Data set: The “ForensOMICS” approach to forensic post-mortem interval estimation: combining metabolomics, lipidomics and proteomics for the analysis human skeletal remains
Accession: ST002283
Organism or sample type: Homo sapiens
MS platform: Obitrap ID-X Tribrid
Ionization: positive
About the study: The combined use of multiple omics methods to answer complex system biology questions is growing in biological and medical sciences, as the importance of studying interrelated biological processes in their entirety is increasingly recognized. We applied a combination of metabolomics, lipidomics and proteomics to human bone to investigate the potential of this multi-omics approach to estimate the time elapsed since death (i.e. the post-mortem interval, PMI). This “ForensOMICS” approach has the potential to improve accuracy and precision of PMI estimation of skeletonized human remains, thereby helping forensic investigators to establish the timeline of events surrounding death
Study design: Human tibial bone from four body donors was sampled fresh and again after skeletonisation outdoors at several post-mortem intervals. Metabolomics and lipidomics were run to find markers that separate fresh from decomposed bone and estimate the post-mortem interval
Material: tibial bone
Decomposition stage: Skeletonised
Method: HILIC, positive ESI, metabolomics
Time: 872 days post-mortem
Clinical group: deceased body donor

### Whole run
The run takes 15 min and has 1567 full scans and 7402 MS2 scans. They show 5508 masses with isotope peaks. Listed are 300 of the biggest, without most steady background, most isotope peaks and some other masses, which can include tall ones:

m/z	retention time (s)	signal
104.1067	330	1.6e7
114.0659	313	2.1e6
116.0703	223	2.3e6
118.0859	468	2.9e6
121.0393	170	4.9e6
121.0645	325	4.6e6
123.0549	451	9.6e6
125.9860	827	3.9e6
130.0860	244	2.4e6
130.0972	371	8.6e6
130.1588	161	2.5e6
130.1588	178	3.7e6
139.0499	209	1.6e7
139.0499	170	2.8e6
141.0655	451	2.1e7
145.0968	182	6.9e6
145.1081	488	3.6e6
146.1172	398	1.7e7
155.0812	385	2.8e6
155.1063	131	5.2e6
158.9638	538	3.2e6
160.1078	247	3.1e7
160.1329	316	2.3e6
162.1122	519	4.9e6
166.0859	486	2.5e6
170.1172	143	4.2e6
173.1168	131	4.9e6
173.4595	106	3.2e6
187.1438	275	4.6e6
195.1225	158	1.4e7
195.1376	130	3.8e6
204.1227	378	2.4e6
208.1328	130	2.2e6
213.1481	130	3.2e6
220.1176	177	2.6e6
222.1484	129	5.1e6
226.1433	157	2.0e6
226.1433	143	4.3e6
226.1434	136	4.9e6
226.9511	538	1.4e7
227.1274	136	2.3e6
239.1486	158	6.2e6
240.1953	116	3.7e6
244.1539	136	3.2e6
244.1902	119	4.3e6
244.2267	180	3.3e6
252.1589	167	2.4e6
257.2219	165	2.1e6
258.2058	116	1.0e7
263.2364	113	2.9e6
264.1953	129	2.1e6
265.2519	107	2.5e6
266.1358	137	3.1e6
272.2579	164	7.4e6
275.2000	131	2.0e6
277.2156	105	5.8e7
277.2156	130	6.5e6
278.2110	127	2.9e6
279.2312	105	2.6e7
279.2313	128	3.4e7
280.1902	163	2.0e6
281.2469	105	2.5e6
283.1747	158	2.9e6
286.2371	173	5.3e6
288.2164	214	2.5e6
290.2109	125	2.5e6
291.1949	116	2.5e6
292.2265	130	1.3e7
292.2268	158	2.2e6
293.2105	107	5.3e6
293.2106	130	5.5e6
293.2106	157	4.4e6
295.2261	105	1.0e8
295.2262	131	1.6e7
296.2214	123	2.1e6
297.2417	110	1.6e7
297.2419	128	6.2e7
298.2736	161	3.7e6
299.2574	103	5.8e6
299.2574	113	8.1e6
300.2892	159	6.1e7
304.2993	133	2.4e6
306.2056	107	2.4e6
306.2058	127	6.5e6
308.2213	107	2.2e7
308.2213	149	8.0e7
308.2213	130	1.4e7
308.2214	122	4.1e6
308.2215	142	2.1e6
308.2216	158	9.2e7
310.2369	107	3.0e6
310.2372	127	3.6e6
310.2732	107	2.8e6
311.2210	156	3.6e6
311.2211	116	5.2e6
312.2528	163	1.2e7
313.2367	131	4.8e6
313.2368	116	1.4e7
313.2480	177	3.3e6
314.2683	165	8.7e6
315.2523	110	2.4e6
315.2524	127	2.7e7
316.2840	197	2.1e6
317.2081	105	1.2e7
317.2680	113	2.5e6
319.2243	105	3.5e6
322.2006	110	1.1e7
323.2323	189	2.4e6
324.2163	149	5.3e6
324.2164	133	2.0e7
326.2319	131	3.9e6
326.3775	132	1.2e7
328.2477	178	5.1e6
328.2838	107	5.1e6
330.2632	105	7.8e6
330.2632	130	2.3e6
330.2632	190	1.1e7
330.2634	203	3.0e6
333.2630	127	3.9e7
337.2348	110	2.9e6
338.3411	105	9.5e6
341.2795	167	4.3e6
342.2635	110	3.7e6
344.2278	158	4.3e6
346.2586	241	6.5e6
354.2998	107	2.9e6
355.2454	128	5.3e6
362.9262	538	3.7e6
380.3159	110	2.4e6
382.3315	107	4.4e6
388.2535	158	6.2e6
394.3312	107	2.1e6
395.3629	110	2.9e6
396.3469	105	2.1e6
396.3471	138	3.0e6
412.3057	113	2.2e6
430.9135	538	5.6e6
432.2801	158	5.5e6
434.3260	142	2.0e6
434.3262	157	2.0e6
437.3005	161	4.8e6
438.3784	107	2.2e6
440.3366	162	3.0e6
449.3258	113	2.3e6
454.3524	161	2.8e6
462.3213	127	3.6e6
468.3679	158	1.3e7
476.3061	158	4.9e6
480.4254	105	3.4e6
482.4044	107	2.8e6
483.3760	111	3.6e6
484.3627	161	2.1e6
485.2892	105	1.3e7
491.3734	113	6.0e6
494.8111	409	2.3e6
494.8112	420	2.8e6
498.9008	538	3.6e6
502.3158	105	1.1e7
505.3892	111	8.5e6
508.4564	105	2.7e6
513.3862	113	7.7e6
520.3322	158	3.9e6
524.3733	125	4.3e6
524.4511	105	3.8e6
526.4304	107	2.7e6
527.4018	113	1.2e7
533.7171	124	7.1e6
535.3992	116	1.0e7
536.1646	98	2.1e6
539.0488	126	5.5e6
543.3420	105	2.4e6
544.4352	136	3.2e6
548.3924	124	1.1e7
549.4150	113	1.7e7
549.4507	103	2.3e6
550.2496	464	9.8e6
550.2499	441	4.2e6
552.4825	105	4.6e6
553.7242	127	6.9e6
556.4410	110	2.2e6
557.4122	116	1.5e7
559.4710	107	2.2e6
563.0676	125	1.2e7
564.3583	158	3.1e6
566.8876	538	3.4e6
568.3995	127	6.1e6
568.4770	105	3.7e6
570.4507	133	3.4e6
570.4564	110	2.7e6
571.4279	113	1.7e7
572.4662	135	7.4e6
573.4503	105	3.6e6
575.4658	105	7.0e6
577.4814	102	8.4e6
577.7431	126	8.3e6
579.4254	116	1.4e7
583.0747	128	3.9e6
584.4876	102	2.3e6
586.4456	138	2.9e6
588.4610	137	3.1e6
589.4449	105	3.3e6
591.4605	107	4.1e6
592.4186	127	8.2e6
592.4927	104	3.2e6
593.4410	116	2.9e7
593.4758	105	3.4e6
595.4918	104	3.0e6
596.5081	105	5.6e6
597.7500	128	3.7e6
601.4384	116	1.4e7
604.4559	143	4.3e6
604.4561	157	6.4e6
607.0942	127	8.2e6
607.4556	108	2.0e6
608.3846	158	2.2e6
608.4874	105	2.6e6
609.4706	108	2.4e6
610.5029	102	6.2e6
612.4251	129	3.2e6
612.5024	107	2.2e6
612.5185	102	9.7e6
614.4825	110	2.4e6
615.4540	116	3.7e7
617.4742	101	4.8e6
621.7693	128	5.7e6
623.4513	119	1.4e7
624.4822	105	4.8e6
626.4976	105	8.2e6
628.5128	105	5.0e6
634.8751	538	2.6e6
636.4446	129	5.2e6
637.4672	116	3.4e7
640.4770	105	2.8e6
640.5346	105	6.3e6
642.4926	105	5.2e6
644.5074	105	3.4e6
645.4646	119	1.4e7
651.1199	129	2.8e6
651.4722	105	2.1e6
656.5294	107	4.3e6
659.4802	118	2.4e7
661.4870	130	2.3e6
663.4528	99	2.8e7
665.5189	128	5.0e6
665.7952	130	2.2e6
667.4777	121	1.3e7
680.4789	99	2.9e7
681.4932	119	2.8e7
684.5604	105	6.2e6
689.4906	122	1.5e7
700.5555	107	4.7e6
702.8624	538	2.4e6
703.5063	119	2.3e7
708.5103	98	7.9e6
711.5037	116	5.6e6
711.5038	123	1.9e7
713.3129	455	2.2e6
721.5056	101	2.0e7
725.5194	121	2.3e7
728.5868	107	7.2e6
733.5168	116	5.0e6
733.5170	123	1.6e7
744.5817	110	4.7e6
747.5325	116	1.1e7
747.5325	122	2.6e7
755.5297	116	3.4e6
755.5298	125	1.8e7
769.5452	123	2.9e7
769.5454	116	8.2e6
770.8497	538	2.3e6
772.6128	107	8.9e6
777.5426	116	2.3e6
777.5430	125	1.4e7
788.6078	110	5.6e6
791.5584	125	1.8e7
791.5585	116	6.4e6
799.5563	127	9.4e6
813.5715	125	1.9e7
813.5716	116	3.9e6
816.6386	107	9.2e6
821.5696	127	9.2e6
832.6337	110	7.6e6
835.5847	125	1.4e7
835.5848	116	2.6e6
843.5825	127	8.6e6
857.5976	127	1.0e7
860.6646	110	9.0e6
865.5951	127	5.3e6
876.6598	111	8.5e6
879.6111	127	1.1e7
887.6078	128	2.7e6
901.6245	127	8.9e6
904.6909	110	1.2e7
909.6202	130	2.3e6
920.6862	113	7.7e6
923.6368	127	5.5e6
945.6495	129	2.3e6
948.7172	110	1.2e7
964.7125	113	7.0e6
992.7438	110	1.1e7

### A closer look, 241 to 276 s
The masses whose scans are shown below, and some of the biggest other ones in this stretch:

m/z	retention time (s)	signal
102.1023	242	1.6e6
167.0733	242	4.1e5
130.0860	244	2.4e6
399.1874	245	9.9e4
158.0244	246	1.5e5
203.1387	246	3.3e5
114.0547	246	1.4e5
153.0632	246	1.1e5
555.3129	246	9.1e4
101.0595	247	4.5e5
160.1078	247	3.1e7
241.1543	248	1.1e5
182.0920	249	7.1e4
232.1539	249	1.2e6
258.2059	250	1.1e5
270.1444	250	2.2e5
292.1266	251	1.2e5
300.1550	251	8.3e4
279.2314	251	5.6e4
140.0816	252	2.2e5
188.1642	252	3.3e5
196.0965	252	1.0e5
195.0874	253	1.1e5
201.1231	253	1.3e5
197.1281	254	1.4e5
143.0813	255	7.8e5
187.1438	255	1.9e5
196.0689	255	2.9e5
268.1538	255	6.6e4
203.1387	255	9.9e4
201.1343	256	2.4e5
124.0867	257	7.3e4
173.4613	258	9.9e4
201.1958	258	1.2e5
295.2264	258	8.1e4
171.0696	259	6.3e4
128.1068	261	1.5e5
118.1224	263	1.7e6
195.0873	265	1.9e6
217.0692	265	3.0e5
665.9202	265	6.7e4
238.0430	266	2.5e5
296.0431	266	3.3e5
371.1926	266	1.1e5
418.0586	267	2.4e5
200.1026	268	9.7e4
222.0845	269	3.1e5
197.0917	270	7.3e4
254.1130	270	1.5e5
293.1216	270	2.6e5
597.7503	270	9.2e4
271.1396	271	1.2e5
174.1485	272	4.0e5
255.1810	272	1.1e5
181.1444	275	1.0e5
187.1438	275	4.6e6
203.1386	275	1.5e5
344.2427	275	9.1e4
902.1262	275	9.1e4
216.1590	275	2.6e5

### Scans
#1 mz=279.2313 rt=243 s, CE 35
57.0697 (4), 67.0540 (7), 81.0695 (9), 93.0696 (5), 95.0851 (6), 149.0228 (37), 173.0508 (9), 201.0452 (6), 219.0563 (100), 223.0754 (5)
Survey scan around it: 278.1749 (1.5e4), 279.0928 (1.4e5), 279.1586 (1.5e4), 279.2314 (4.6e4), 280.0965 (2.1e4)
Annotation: Tentative composition C18H31O2+. May be an in-source fragment. Some main peaks are unassigned, so the spectrum may be mixed. The spectrum may be mixed.

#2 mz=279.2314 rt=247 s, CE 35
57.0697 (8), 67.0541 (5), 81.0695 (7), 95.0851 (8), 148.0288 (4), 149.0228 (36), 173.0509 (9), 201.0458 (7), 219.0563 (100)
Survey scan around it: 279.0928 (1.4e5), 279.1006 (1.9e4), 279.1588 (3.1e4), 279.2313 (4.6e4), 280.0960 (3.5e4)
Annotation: Composition C18H31O2+; not identified further. A better scan would help confirm this. The spectrum may be mixed.

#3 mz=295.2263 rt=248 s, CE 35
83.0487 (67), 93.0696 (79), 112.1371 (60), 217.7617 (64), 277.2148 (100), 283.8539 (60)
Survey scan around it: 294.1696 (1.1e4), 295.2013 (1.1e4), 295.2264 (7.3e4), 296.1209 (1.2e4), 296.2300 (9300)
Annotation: Composition C18H31O3+; not identified further.
Peaks: 83.0487 C5H7O+ | 93.0696 C7H9+ | 277.2148 C18H29O2+

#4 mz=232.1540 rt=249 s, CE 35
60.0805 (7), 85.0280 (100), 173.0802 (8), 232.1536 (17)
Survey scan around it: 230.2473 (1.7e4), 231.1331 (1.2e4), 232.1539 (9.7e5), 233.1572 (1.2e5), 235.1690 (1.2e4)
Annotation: [M]+ of CAR 4:0, C11H22NO4; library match, given at the level the spectrum supports. Branching and the place of the chain on the backbone are not determined.
Peaks: 60.0805 C3H10N+ | 85.0280 C4H5O2+ | 173.0802 C8H13O4+ | 232.1536 precursor

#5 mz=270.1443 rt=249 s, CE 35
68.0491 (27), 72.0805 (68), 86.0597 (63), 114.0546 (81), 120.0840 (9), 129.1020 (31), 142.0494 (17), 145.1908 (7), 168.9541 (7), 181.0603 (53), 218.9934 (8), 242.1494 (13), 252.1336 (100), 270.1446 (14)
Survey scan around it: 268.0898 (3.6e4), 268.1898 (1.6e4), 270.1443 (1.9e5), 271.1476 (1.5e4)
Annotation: C12H20N3O4+; most likely C12H19N3O4 as [M+H]+. No structure assigned.
Peaks: 68.0491 C4H6N+ | 72.0805 C4H10N+ | 86.0597 C4H8NO+ | 114.0546 C5H8NO2+ | 129.1020 C6H13N2O+ | 142.0494 C6H8NO3+ | 181.0603 C8H9N2O3+ | 242.1494 C11H20N3O3+ | 252.1336 C12H18N3O3+ | 270.1446 precursor

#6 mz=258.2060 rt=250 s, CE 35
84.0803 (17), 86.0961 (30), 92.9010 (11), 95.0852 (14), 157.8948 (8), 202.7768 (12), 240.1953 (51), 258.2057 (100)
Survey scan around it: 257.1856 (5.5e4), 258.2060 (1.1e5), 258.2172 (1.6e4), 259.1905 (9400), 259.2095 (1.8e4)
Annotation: Tentative composition C14H28NO3+.
Chance of each structure for C14H27NO3 [M+H]+: CC1(C)CN(CC2(O)CCCCC2)CC(CO)O1 0.12 | other 0.88
Peaks: 84.0803 C5H10N+ | 86.0961 C5H12N+ | 95.0852 C7H11+ | 240.1953 C14H26NO2+ | 258.2057 precursor

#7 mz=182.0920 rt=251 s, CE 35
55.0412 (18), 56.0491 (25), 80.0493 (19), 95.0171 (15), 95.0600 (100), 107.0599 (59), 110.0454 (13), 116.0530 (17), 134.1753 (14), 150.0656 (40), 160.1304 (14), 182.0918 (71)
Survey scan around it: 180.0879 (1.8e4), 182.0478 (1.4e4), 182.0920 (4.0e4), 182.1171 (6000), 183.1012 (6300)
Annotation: C8H12N3O2+; most likely C8H11N3O2 as [M+H]+. No structure assigned.
Peaks: 56.0491 C3H6N+ | 80.0493 C5H6N+ | 95.0600 C5H7N2+ | 107.0599 C6H7N2+ | 150.0656 C7H8N3O+ | 182.0918 precursor

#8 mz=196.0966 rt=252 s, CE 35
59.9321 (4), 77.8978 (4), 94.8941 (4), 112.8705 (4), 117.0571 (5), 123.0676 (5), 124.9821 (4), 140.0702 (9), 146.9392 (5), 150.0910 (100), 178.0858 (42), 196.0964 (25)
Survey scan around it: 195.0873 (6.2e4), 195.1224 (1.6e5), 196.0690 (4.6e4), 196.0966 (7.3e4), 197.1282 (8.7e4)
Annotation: C10H14NO3+; most likely C10H13NO3 as [M+H]+. No structure assigned.
Chance of each structure for C10H13NO3 [M+H]+: Cc1ccc(O)c(CCCC(=O)O)n1 (in silico) 0.09 | 4-(6-methoxy-2-pyridinyl)butanoic acid, COc1cccc(CCCC(=O)O)n1 0.04 | other 0.87
Peaks: 140.0702 C7H10NO2+ | 150.0910 C9H12NO+ | 178.0858 C10H12NO2+ | 196.0964 precursor

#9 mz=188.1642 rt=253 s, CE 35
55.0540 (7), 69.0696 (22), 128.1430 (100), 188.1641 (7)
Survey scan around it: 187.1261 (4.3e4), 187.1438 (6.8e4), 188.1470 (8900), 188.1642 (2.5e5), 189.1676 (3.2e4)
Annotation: C10H22NO2+; most likely C10H21NO2 as [M+H]+. No structure assigned.
Peaks: 55.0540 C4H7+ | 69.0696 C5H9+ | 128.1430 C8H18N+ | 188.1641 precursor

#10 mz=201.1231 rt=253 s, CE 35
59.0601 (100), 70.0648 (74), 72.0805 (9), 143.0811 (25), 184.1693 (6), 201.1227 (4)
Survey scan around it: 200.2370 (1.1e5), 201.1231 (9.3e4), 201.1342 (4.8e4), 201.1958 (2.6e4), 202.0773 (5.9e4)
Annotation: Composition C9H17N2O3+; not identified further.
Peaks: 59.0601 C2H7N2+ | 70.0648 C4H8N+ | 72.0805 C4H10N+ | 143.0811 C6H11N2O2+ | 201.1227 precursor

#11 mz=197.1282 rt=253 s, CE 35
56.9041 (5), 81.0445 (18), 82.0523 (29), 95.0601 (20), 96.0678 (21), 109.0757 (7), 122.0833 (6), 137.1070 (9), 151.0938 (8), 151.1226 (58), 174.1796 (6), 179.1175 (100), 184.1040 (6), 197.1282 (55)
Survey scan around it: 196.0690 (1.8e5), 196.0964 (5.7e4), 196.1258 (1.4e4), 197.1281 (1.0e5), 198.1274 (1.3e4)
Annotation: C10H17N2O2+; most likely C10H16N2O2 as [M+H]+. No structure assigned.
Chance of each structure for C10H16N2O2 [M+H]+: 7-(1H-imidazol-2-yl)heptanoic acid, O=C(O)CCCCCCc1ncc[nH]1 0.15 | 7-(1H-imidazol-5-yl)heptanoic acid, O=C(O)CCCCCCc1cnc[nH]1 0.08 | other 0.77
Peaks: 81.0445 C4H5N2+ | 95.0601 C5H7N2+ | 109.0757 C6H9N2+ | 137.1070 C8H13N2+ | 151.1226 C9H15N2+ | 179.1175 C10H15N2O+ | 197.1282 precursor

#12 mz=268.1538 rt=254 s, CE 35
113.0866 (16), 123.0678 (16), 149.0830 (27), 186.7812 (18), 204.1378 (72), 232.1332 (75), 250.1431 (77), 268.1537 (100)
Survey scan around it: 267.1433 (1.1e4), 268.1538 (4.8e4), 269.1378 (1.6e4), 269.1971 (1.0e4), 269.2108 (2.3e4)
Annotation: C14H22NO4+; most likely C14H21NO4 as [M+H]+. No structure assigned.
Peaks: 123.0678 C7H9NO+• | 149.0830 C9H11NO+• | 204.1378 C13H18NO+ | 232.1332 C14H18NO2+ | 250.1431 C14H20NO3+ | 268.1537 precursor

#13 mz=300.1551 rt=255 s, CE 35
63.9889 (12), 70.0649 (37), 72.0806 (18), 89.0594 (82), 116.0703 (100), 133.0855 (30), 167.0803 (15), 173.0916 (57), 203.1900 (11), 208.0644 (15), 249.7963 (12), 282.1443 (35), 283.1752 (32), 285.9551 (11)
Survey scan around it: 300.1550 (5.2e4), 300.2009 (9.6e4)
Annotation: C13H22N3O5+; most likely C13H21N3O5 as [M+H]+. No structure assigned. Class: Carboxylic acids and derivatives.
Chance of each structure for C13H21N3O5 [M+H]+: CC(C)C(NC=O)C(=O)NCC(=O)N1CCCC1C(=O)O (in silico) 0.17 | other 0.83
Peaks: 70.0649 C4H8N+ | 72.0806 C4H10N+ | 89.0594 C4H9O2+ | 116.0703 C5H10NO2+ | 133.0855 C6H13O3+ | 167.0803 C8H11N2O2+ | 173.0916 C7H13N2O3+ | 282.1443 C13H20N3O4+

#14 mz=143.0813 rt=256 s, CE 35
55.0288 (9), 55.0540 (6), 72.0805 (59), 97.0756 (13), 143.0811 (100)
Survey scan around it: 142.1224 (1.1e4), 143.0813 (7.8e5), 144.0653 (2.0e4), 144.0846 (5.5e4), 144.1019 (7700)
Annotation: Composition C6H11N2O2+; not identified further.
Peaks: 55.0288 C2H3N2+ | 55.0540 C4H7+ | 72.0805 C4H10N+ | 97.0756 C5H9N2+ | 143.0811 precursor

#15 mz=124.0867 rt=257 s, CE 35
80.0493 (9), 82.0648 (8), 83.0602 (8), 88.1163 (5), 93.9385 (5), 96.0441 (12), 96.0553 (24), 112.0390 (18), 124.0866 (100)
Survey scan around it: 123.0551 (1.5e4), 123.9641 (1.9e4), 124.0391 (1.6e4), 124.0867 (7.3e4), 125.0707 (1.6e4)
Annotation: Composition C6H10N3+; not identified further.
Peaks: 80.0493 C5H6N+ | 82.0648 C5H8N+ | 83.0602 C4H7N2+ | 96.0553 C4H6N3+ | 124.0866 precursor

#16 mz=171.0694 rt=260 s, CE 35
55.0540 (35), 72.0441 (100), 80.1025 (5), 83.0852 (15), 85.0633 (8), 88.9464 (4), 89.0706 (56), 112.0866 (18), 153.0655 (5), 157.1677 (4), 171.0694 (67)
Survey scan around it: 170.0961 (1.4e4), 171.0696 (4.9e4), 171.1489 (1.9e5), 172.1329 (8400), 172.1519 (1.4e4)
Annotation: Unassigned. The spectrum may be mixed.

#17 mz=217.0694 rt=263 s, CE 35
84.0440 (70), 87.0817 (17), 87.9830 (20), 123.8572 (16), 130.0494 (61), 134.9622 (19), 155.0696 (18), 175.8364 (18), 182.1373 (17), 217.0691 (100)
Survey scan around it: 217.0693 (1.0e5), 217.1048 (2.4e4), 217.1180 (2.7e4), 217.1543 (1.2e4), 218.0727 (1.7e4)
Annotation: C8H10N4NaO2+; most likely C8H10N4O2 as [M+Na]+. No structure assigned. This ion alone may not settle the call.
Peaks: 84.0440 C4H6NO+ | 130.0494 C6H7N2Na+• | 217.0691 precursor

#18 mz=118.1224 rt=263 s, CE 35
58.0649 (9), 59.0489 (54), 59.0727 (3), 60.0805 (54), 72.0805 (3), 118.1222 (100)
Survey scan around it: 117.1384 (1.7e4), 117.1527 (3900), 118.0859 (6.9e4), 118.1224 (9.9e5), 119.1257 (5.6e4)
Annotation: Composition C6H16NO+; not identified further.
Peaks: 58.0649 C3H8N+ | 59.0489 C3H7O+ | 60.0805 C3H10N+ | 72.0805 C4H10N+ | 118.1222 precursor

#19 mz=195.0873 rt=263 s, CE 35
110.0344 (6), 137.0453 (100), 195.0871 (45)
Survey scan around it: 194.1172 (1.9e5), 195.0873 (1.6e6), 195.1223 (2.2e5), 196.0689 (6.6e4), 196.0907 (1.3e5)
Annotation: Appears at about the same time as scan 17, and the two masses fit one molecule, C8H10N4O2, as [M+Na]+ there and [M+H]+ here. The ion is then C8H11N4O2+.
Peaks: 110.0344 C4H4N3O+ | 137.0453 C5H5N4O+ | 195.0871 precursor

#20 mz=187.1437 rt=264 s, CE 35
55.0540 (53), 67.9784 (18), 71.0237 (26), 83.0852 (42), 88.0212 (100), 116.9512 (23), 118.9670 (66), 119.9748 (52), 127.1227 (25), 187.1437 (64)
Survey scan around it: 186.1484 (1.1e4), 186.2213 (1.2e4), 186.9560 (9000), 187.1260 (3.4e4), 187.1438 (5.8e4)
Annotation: Tentative composition C9H19N2O2+. Some main peaks are unassigned, so the spectrum may be mixed.

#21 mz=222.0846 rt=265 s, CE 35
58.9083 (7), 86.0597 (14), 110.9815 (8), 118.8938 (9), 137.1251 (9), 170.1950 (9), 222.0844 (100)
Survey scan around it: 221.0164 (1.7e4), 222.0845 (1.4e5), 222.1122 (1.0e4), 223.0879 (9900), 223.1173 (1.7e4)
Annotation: Composition C8H13N3NaO3+; not identified further. This ion alone may not settle the call.

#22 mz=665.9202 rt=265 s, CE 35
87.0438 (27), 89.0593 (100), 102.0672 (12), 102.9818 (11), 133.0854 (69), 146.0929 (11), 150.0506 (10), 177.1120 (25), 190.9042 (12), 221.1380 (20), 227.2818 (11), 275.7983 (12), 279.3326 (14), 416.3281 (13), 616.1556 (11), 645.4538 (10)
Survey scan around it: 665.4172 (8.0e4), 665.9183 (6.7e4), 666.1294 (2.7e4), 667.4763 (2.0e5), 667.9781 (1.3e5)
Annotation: Not annotated. The spectrum may be mixed.

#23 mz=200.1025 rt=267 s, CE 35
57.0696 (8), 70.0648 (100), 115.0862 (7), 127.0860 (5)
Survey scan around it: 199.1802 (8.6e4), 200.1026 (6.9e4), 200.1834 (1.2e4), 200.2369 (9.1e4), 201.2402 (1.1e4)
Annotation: C8H14N3O3+; most likely C8H13N3O3 as [M+H]+. No structure assigned.
Chance of each structure for C8H13N3O3 [M+H]+: 1-(2-formamidoacetyl)pyrrolidine-2-carboxamide, NC(=O)C1CCCN1C(=O)CNC=O 0.42 | other 0.58
Peaks: 57.0696 C4H9+ | 70.0648 C4H8N+ | 115.0862 C5H11N2O+ | 127.0860 C6H11N2O+

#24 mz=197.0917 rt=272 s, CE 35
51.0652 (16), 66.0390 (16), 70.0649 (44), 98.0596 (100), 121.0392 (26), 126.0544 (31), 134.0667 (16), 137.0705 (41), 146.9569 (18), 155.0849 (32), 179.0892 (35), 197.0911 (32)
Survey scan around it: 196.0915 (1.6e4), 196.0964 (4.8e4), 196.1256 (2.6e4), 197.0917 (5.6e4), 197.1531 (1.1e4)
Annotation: Composition C9H13N2O3+; not identified further.
Peaks: 70.0649 C4H8N+ | 98.0596 C5H8NO+ | 121.0392 C6H5N2O+ | 126.0544 C6H8NO2+ | 137.0705 C7H9N2O+ | 197.0911 precursor

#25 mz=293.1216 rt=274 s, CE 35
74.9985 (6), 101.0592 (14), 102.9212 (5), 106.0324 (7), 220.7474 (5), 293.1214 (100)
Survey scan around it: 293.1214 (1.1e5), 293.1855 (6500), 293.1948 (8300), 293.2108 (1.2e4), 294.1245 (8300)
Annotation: Tentative composition C11H18N4NaO4+. A better scan would help confirm this.

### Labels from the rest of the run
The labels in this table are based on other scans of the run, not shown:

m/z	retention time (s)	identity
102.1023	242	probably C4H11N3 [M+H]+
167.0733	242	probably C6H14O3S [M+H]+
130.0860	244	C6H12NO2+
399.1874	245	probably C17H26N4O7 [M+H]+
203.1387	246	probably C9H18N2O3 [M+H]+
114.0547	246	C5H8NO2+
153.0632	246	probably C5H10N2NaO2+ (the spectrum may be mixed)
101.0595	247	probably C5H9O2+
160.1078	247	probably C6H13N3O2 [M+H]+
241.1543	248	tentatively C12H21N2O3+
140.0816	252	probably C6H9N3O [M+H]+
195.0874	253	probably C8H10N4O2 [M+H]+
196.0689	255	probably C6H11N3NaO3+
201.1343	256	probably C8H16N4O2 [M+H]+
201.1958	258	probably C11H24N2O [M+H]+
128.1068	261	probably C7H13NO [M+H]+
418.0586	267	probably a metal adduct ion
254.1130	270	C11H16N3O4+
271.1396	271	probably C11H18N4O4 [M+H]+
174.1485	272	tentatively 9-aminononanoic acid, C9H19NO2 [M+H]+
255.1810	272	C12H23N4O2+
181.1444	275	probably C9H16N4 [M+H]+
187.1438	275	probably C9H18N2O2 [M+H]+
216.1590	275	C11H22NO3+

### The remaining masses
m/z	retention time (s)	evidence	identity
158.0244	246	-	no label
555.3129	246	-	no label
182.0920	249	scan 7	probably C8H11N3O2 [M+H]+
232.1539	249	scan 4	putatively CAR 4:0, C11H22NO4 [M]+
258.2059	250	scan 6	tentatively C14H28NO3+
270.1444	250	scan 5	probably C12H19N3O4 [M+H]+
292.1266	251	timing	probably [M+Na]+ of the molecule that gives 270.1444 (C12H19N3O4)
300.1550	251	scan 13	probably C13H21N3O5 [M+H]+
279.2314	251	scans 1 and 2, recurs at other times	tentatively C18H31O2+ (the spectrum may be mixed) (perhaps background, or a peak's tail)
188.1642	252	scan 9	probably C10H21NO2 [M+H]+
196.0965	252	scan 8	probably C10H13NO3 [M+H]+
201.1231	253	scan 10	C9H17N2O3+
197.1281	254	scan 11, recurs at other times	probably C10H16N2O2 [M+H]+ (perhaps background, or a peak's tail)
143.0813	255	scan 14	C6H11N2O2+
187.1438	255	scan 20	tentatively C9H19N2O2+ (the spectrum may be mixed)
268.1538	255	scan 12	probably C14H21NO4 [M+H]+
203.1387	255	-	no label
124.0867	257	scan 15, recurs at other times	C6H10N3+ (perhaps background, or a peak's tail)
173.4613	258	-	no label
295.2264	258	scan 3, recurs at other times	C18H31O3+ (perhaps background, or a peak's tail)
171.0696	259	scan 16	no label
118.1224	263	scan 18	C6H16NO+
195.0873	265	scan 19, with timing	probably [M+H]+ of the molecule that gives 217.0692 (C8H10N4O2)
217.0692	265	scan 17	probably C8H10N4O2 [M+Na]+
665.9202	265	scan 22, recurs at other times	no label (perhaps background, or a peak's tail)
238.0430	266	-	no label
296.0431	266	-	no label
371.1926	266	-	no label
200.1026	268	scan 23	probably C8H13N3O3 [M+H]+
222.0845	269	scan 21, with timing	probably [M+Na]+ of the molecule that gives 200.1026 (C8H13N3O3)
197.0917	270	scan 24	C9H13N2O3+
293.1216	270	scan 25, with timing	probably [M+Na]+ of the molecule that gives 271.1396 (C11H18N4O4)
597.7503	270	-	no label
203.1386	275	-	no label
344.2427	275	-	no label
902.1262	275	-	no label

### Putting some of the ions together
- At 250 s, 2 masses probably come from one molecule, C12H19N3O4: 270.1444 [M+H]+ and 292.1266 [M+Na]+.
- At 265 s, 2 masses probably come from one molecule, C8H10N4O2: 217.0692 [M+Na]+ and 195.0873 [M+H]+.
- At 268 s, 2 masses probably come from one molecule, C8H13N3O3: 200.1026 [M+H]+ and 222.0845 [M+Na]+.
- At 271 s, 2 masses probably come from one molecule, C11H18N4O4: 271.1396 [M+H]+ and 293.1216 [M+Na]+.